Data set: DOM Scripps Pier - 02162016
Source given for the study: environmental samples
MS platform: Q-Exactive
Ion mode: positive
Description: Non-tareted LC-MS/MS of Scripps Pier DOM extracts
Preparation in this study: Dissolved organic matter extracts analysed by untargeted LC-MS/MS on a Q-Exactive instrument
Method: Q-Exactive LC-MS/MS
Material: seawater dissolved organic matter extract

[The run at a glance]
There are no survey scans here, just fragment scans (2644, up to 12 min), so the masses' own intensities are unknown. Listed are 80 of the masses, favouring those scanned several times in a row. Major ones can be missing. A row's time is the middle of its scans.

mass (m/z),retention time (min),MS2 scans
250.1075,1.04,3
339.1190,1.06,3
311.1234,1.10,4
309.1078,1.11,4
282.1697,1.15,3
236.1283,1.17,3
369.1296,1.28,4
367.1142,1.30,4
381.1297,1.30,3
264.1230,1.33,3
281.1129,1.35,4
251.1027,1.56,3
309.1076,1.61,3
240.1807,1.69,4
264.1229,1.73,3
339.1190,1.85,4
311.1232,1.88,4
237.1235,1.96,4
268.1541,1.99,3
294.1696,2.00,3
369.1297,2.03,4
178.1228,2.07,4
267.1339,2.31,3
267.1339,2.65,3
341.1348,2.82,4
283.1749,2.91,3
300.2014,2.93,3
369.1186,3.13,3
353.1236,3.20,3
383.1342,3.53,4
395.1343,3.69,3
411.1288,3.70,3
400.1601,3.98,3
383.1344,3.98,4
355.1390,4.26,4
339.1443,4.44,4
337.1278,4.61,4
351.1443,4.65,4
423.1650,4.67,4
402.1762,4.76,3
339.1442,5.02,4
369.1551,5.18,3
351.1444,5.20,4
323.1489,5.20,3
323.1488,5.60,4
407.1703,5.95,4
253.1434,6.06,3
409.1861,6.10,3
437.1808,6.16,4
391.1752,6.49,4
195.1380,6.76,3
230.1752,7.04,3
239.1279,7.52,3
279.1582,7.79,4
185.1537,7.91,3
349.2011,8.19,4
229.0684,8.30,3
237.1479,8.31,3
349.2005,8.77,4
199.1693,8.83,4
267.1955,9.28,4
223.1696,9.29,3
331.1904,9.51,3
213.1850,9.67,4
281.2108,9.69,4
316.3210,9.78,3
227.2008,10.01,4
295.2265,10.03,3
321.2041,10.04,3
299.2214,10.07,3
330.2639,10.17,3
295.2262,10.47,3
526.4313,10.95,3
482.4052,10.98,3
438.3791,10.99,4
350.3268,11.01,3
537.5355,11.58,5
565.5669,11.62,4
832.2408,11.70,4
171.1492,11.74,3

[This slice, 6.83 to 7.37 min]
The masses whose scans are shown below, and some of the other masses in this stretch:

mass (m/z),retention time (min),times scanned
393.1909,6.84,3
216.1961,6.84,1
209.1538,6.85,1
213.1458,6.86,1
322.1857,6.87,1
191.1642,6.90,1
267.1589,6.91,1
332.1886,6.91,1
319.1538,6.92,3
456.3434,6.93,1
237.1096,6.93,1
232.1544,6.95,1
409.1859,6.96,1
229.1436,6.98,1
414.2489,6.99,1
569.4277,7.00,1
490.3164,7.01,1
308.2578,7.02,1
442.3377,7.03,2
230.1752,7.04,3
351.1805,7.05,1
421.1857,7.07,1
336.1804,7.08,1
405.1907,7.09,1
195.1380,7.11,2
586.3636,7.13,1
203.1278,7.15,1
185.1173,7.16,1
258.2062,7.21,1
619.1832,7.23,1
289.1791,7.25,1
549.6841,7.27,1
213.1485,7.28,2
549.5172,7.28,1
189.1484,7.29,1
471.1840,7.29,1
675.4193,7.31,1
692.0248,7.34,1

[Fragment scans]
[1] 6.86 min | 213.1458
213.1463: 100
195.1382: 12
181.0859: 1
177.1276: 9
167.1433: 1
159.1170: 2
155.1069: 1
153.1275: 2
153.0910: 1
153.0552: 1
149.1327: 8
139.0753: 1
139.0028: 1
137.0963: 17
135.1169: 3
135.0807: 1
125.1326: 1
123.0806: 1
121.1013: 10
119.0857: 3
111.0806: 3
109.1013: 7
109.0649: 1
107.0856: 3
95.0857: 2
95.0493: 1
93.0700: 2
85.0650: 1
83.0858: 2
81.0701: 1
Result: Small ions: 155.1069 C9H15O2+, 137.0963 C9H13O+.

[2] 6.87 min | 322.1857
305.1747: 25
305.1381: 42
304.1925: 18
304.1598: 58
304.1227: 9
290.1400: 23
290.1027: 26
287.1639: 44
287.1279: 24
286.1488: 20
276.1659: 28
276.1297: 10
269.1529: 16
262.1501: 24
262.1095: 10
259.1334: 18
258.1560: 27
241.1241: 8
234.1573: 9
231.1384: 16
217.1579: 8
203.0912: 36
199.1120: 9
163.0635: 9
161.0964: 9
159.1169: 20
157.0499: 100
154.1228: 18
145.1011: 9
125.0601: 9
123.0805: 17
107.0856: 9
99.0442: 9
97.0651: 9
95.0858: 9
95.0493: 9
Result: Ion formula probably C14H28NO7+. A better scan would help confirm this.

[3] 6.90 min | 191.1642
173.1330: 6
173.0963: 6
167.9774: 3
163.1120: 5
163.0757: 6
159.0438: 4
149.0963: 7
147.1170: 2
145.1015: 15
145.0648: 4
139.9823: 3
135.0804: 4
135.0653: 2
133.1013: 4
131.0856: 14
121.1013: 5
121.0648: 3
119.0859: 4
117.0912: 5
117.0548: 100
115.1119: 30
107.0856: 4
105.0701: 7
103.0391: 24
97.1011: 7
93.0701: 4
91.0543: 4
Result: Ion formula probably C10H23O3+. Much of the strong signal is not assigned to this ion.

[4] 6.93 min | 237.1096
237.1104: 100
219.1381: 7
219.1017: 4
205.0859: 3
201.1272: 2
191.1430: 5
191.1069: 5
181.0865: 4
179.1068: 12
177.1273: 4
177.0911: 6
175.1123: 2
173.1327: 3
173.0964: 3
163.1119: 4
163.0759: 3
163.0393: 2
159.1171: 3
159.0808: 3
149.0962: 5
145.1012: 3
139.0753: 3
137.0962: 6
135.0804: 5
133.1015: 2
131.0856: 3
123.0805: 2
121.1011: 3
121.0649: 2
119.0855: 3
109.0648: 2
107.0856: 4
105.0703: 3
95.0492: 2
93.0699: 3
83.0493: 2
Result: Ion formula probably C11H18NaO4+.
Assigned peaks: 237.1104 = C11H18NaO4+ (precursor); 181.0865 = C10H13O3+; 179.1068 = C11H15O2+; 177.0911 = C11H13O2+; 163.1119 = C11H15O+; 163.0759 = C10H11O2+; 159.0808 = C11H11O+; 149.0962 = C10H13O+; 145.1012 = C11H13+; 139.0753 = C8H11O2+ (loss of C3H7NaO2); 137.0962 = C9H13O+; 135.0804 = C9H11O+; 133.1015 = C10H13+; 131.0856 = C10H11+; 123.0805 = C8H11O+; 121.1011 = C9H13+; 121.0649 = C8H9O+; 119.0855 = C9H11+; 109.0648 = C7H9O+; 107.0856 = C8H11+; 105.0703 = C8H9+; 95.0492 = C6H7O+; 93.0699 = C7H9+; 83.0493 = C5H7O+

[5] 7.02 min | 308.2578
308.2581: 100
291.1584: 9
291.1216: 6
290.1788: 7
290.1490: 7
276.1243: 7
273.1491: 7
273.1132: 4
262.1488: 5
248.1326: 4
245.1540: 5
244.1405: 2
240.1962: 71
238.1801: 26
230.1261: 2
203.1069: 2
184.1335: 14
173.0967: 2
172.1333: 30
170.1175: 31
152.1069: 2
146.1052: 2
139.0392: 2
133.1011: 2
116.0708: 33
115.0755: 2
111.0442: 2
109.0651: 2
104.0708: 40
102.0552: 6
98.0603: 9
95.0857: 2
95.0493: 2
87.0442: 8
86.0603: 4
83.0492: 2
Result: Ion formula probably C19H34NO2+.
Assigned peaks: 308.2581 = C19H34NO2+ (precursor); 240.1962 = C14H26NO2+ (loss of C5H8); 238.1801 = C14H24NO2+ (loss of C5H10); 184.1335 = C10H18NO2+; 172.1333 = C9H18NO2+; 170.1175 = C9H16NO2+; 116.0708 = C5H10NO2+; 104.0708 = C4H10NO2+; 102.0552 = C4H8NO2+; 98.0603 = C5H8NO+; 87.0442 = C4H7O2+; 86.0603 = C4H8NO+

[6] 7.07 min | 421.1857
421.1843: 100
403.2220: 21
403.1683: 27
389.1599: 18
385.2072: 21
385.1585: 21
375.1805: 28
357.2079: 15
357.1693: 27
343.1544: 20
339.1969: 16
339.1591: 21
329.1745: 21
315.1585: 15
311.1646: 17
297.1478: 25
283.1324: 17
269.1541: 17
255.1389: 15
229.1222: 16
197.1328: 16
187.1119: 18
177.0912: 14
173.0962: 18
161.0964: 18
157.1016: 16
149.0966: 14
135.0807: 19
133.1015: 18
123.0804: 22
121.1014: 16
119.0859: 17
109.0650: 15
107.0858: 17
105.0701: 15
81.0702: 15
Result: C22H29O8+; most likely C22H28O8 as [M+H]+. No structure assigned.
Ranked candidates for C22H28O8 [M+H]+: 0.10 CC1CC12C(=O)C1=C(C(=O)C2O)C2(C)CCCC(C)(CC(=O)O)C2C(O)C1OC=O; 0.90 not listed
Assigned peaks: 421.1843 = C22H29O8+ (precursor); 389.1599 = C21H25O7+ (loss of CH4O); 375.1805 = C21H27O6+ (loss of CH2O2); 357.1693 = C21H25O5+ (loss of CH2O2 + H2O); 343.1544 = C20H23O5+ (loss of C2H6O3); 339.1591 = C21H23O4+; 329.1745 = C20H25O4+ (loss of C2H4O4); 315.1585 = C19H23O4+; 311.1646 = C20H23O3+; 283.1324 = C18H19O3+; 269.1541 = C18H21O2+; 255.1389 = C17H19O2+; 229.1222 = C15H17O2+; 197.1328 = C15H17+; 187.1119 = C13H15O+; 177.0912 = C11H13O2+; 173.0962 = C12H13O+; 161.0964 = C11H13O+; 157.1016 = C12H13+; 149.0966 = C10H13O+; 135.0807 = C9H11O+; 133.1015 = C10H13+; 123.0804 = C8H11O+; 121.1014 = C9H13+; 119.0859 = C9H11+; 109.0650 = C7H9O+; 107.0858 = C8H11+; 105.0701 = C8H9+; 81.0702 = C6H9+

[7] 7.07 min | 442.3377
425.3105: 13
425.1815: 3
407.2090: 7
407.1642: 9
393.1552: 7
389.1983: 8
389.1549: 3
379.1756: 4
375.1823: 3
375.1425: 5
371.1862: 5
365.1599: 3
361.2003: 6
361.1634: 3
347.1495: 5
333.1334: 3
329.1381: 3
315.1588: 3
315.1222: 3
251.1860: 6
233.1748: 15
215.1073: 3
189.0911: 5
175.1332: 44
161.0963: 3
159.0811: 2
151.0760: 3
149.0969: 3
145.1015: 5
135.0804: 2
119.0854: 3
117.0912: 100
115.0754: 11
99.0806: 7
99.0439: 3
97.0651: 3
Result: [M+NH4]+ of C21H44O8, probably PPG (7), CC(O)COC(C)COC(C)COC(C)COC(C)COC(C)COC(C)CO. Class: Organooxygen compounds.
Ranked candidates for C21H44O8 [M+NH4]+: 0.72 PPG (7), CC(O)COC(C)COC(C)COC(C)COC(C)COC(C)COC(C)CO; 0.04 CC(O)COCC(C)OCC(C)OCC(C)OCC(C)OCC(C)OCC(C)O; 0.24 not listed
Assigned peaks: 425.3105 = C21H45O8+ (loss of NH3); 251.1860 = C12H27O5+; 233.1748 = C12H25O4+; 189.0911 = C12H13O2+; 175.1332 = C9H19O3+; 145.1015 = C11H13+; 117.0912 = C6H13O2+; 115.0754 = C6H11O2+; 99.0806 = C6H11O+

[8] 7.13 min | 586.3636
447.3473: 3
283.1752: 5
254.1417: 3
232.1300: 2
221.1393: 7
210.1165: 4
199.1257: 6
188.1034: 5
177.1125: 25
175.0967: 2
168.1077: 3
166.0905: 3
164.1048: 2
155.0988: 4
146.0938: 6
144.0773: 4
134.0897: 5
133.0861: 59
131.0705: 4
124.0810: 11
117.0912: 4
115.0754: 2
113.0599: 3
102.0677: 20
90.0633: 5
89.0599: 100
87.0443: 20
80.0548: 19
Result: Small ions: 133.0861 C6H13O3+, 89.0599 C4H9O2+, 87.0443 C4H7O2+. Often a marker: 133.0861 (polyethylene glycol unit), 89.0599 (polyethylene glycol unit); isomers are possible.

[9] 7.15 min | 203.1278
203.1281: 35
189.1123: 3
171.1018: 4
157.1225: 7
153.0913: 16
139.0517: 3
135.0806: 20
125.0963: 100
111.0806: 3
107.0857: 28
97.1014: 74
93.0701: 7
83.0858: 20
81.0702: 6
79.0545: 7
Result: Tentatively COC(=O)CCCCCCCC(=O)O or a related isomer (C10H18O4, [M+H]+).
Ranked candidates for C10H18O4 [M+H]+: 0.39 COC(=O)CCCCCCCC(=O)O; 0.09 Sebacic acid, O=C(O)CCCCCCCCC(=O)O; 0.52 not listed
Assigned peaks: 203.1281 = C10H19O4+ (precursor); 171.1018 = C9H15O3+ (loss of CH4O); 157.1225 = C9H17O2+ (loss of CH2O2); 153.0913 = C9H13O2+; 135.0806 = C9H11O+; 125.0963 = C8H13O+ (loss of C2H6O3); 107.0857 = C8H11+; 97.1014 = C7H13+; 93.0701 = C7H9+; 83.0858 = C6H11+; 81.0702 = C6H9+; 79.0545 = C6H7+

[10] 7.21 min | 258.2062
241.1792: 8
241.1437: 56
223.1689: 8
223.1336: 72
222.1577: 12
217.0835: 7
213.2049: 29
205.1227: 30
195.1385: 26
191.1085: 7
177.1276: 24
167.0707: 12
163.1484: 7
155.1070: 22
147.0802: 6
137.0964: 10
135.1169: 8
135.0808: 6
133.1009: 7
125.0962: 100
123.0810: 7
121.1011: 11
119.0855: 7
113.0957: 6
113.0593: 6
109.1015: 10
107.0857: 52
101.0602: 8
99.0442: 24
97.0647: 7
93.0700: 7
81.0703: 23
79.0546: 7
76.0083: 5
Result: C14H28NO3+; most likely C14H24O3 as [M+NH4]+. No structure assigned.
Assigned peaks: 241.1792 = C14H25O3+ (loss of NH3); 223.1689 = C14H23O2+ (loss of H2O + NH3); 195.1385 = C12H19O2+; 177.1276 = C12H17O+; 163.1484 = C12H19+; 155.1070 = C9H15O2+; 137.0964 = C9H13O+; 135.1169 = C10H15+; 135.0808 = C9H11O+; 133.1009 = C10H13+; 125.0962 = C8H13O+; 123.0810 = C8H11O+; 121.1011 = C9H13+; 119.0855 = C9H11+; 113.0957 = C7H13O+; 113.0593 = C6H9O2+; 109.1015 = C8H13+; 107.0857 = C8H11+; 101.0602 = C5H9O2+; 99.0442 = C5H7O2+; 97.0647 = C6H9O+; 93.0700 = C7H9+; 81.0703 = C6H9+; 79.0546 = C6H7+

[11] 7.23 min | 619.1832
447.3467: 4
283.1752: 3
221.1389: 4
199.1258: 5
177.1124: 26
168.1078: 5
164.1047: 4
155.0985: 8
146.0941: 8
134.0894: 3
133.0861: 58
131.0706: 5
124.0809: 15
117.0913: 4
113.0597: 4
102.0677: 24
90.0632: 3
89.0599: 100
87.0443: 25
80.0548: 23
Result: Small ions: 133.0861 C6H13O3+, 131.0706 C6H11O3+, 89.0599 C4H9O2+, 87.0443 C4H7O2+. Often a marker: 133.0861 (polyethylene glycol unit), 89.0599 (polyethylene glycol unit); isomers are possible.

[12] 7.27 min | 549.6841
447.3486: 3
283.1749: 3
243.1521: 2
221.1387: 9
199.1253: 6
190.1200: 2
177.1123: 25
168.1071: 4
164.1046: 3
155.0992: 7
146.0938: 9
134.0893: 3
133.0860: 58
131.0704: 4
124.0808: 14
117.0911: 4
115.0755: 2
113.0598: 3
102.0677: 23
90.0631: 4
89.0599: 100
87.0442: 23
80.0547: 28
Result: Small ions: 133.0860 C6H13O3+, 89.0599 C4H9O2+, 87.0442 C4H7O2+. Often a marker: 133.0860 (polyethylene glycol unit), 89.0599 (polyethylene glycol unit); isomers are possible.

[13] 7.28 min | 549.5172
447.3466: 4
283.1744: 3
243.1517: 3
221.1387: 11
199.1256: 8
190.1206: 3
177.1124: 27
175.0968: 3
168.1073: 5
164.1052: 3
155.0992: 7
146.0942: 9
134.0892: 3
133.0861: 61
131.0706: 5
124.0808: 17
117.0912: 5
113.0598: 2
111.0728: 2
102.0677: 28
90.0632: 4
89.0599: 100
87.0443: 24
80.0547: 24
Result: Small ions: 133.0861 C6H13O3+, 89.0599 C4H9O2+, 87.0443 C4H7O2+. Often a marker: 133.0861 (polyethylene glycol unit), 89.0599 (polyethylene glycol unit); isomers are possible.

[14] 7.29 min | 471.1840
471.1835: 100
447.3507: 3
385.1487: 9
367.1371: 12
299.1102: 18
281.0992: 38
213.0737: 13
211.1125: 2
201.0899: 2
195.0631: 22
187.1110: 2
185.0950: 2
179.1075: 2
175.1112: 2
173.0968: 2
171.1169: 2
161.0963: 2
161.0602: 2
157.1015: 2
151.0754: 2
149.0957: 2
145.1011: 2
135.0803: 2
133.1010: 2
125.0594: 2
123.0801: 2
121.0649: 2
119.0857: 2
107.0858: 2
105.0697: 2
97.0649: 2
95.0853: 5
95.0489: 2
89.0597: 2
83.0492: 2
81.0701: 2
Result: [M+Na]+ of C20H32O11, probably CC(O)CC(=O)OC(C)CC(=O)OC(C)CC(=O)OC(C)CC(=O)OC(C)CC(=O)O. Class: Carboxylic acids and derivatives.
Ranked candidates for C20H32O11 [M+Na]+: 0.74 CC(O)CC(=O)OC(C)CC(=O)OC(C)CC(=O)OC(C)CC(=O)OC(C)CC(=O)O; 0.26 not listed
Assigned peaks: 471.1835 = C20H32NaO11+ (precursor); 367.1371 = C16H24NaO8+; 299.1102 = C12H20NaO7+; 281.0992 = C12H18NaO6+; 213.0737 = C8H14NaO5+; 211.1125 = C15H15O+; 195.0631 = C8H12NaO4+; 179.1075 = C11H15O2+; 175.1112 = C12H15O+; 173.0968 = C12H13O+; 171.1169 = C13H15+; 161.0963 = C11H13O+; 157.1015 = C12H13+; 151.0754 = C9H11O2+; 149.0957 = C10H13O+; 145.1011 = C11H13+; 135.0803 = C9H11O+; 133.1010 = C10H13+; 125.0594 = C7H9O2+; 123.0801 = C8H11O+; 121.0649 = C8H9O+; 119.0857 = C9H11+; 107.0858 = C8H11+; 105.0697 = C8H9+; 97.0649 = C6H9O+; 95.0853 = C7H11+; 95.0489 = C6H7O+; 89.0597 = C4H9O2+; 83.0492 = C5H7O+; 81.0701 = C6H9+

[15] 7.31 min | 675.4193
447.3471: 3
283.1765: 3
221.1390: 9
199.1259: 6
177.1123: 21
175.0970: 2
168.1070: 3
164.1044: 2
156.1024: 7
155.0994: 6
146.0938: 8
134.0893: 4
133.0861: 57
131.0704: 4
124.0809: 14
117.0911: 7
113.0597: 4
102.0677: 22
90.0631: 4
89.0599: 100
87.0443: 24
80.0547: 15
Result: Small ions: 156.1024 C8H14NO2+, 133.0861 C6H13O3+, 117.0911 C6H13O2+, 89.0599 C4H9O2+, 87.0443 C4H7O2+. Often a marker: 133.0861 (polyethylene glycol unit), 89.0599 (polyethylene glycol unit); isomers are possible.

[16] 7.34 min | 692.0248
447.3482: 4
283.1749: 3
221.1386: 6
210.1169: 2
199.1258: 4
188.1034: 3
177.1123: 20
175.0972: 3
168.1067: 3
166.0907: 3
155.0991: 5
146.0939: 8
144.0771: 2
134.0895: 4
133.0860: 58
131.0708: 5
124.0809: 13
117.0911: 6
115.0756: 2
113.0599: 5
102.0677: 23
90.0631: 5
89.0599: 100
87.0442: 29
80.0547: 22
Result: Small ions: 133.0860 C6H13O3+, 131.0708 C6H11O3+, 117.0911 C6H13O2+, 89.0599 C4H9O2+, 87.0442 C4H7O2+. Often a marker: 133.0860 (polyethylene glycol unit), 89.0599 (polyethylene glycol unit); isomers are possible.

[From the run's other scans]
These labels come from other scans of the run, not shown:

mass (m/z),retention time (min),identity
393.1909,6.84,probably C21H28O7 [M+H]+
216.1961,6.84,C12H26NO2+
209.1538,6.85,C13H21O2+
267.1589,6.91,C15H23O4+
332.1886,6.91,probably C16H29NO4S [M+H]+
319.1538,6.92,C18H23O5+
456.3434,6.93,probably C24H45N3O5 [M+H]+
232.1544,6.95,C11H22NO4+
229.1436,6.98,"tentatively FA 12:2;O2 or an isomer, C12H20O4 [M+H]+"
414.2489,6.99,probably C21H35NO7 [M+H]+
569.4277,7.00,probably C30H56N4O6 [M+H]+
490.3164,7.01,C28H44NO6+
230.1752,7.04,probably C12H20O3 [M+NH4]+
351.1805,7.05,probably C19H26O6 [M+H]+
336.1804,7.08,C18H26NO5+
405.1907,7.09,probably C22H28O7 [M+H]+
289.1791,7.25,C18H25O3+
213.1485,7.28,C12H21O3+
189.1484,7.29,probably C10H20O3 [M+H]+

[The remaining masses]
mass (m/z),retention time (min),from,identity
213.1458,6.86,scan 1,unknown
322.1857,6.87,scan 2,tentatively C14H28NO7+
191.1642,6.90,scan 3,tentatively C10H23O3+ (the spectrum may be mixed)
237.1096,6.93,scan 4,tentatively C11H18NaO4+
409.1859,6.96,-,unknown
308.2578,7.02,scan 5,tentatively C19H34NO2+
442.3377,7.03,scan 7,"likely PPG (7), C21H44O8 [M+NH4]+, usually a lab contaminant"
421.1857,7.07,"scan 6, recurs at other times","probably C22H28O8 [M+H]+ (perhaps background, or a peak's tail)"
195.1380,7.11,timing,probably [M+H-H2O]+ of the molecule that gives 230.1752 (C12H20O3)
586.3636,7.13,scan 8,unknown
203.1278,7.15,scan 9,"tentatively COC(=O)CCCCCCCC(=O)O or an isomer, C10H18O4 [M+H]+"
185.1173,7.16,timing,probably [M+H-H2O]+ of the molecule that gives 203.1278 (tentatively COC(=O)CCCCCCCC(=O)O or an isomer)
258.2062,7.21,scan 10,probably C14H24O3 [M+NH4]+
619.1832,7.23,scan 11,unknown
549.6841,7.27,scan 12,unknown
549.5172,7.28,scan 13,unknown
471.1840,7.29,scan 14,"likely CC(O)CC(=O)OC(C)CC(=O)OC(C)CC(=O)OC(C)CC(=O)OC(C)CC(=O)O, C20H32O11 [M+Na]+"
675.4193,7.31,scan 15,unknown
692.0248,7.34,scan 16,unknown

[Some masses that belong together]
- At 7.04 min, 2 masses probably come from one molecule, C12H20O3: 230.1752 [M+NH4]+ and 195.1380 [M+H-H2O]+.
- At 7.15 min, 2 masses probably come from one molecule, tentatively COC(=O)CCCCCCCC(=O)O or an isomer (C10H18O4): 203.1278 [M+H]+ and 185.1173 [M+H-H2O]+.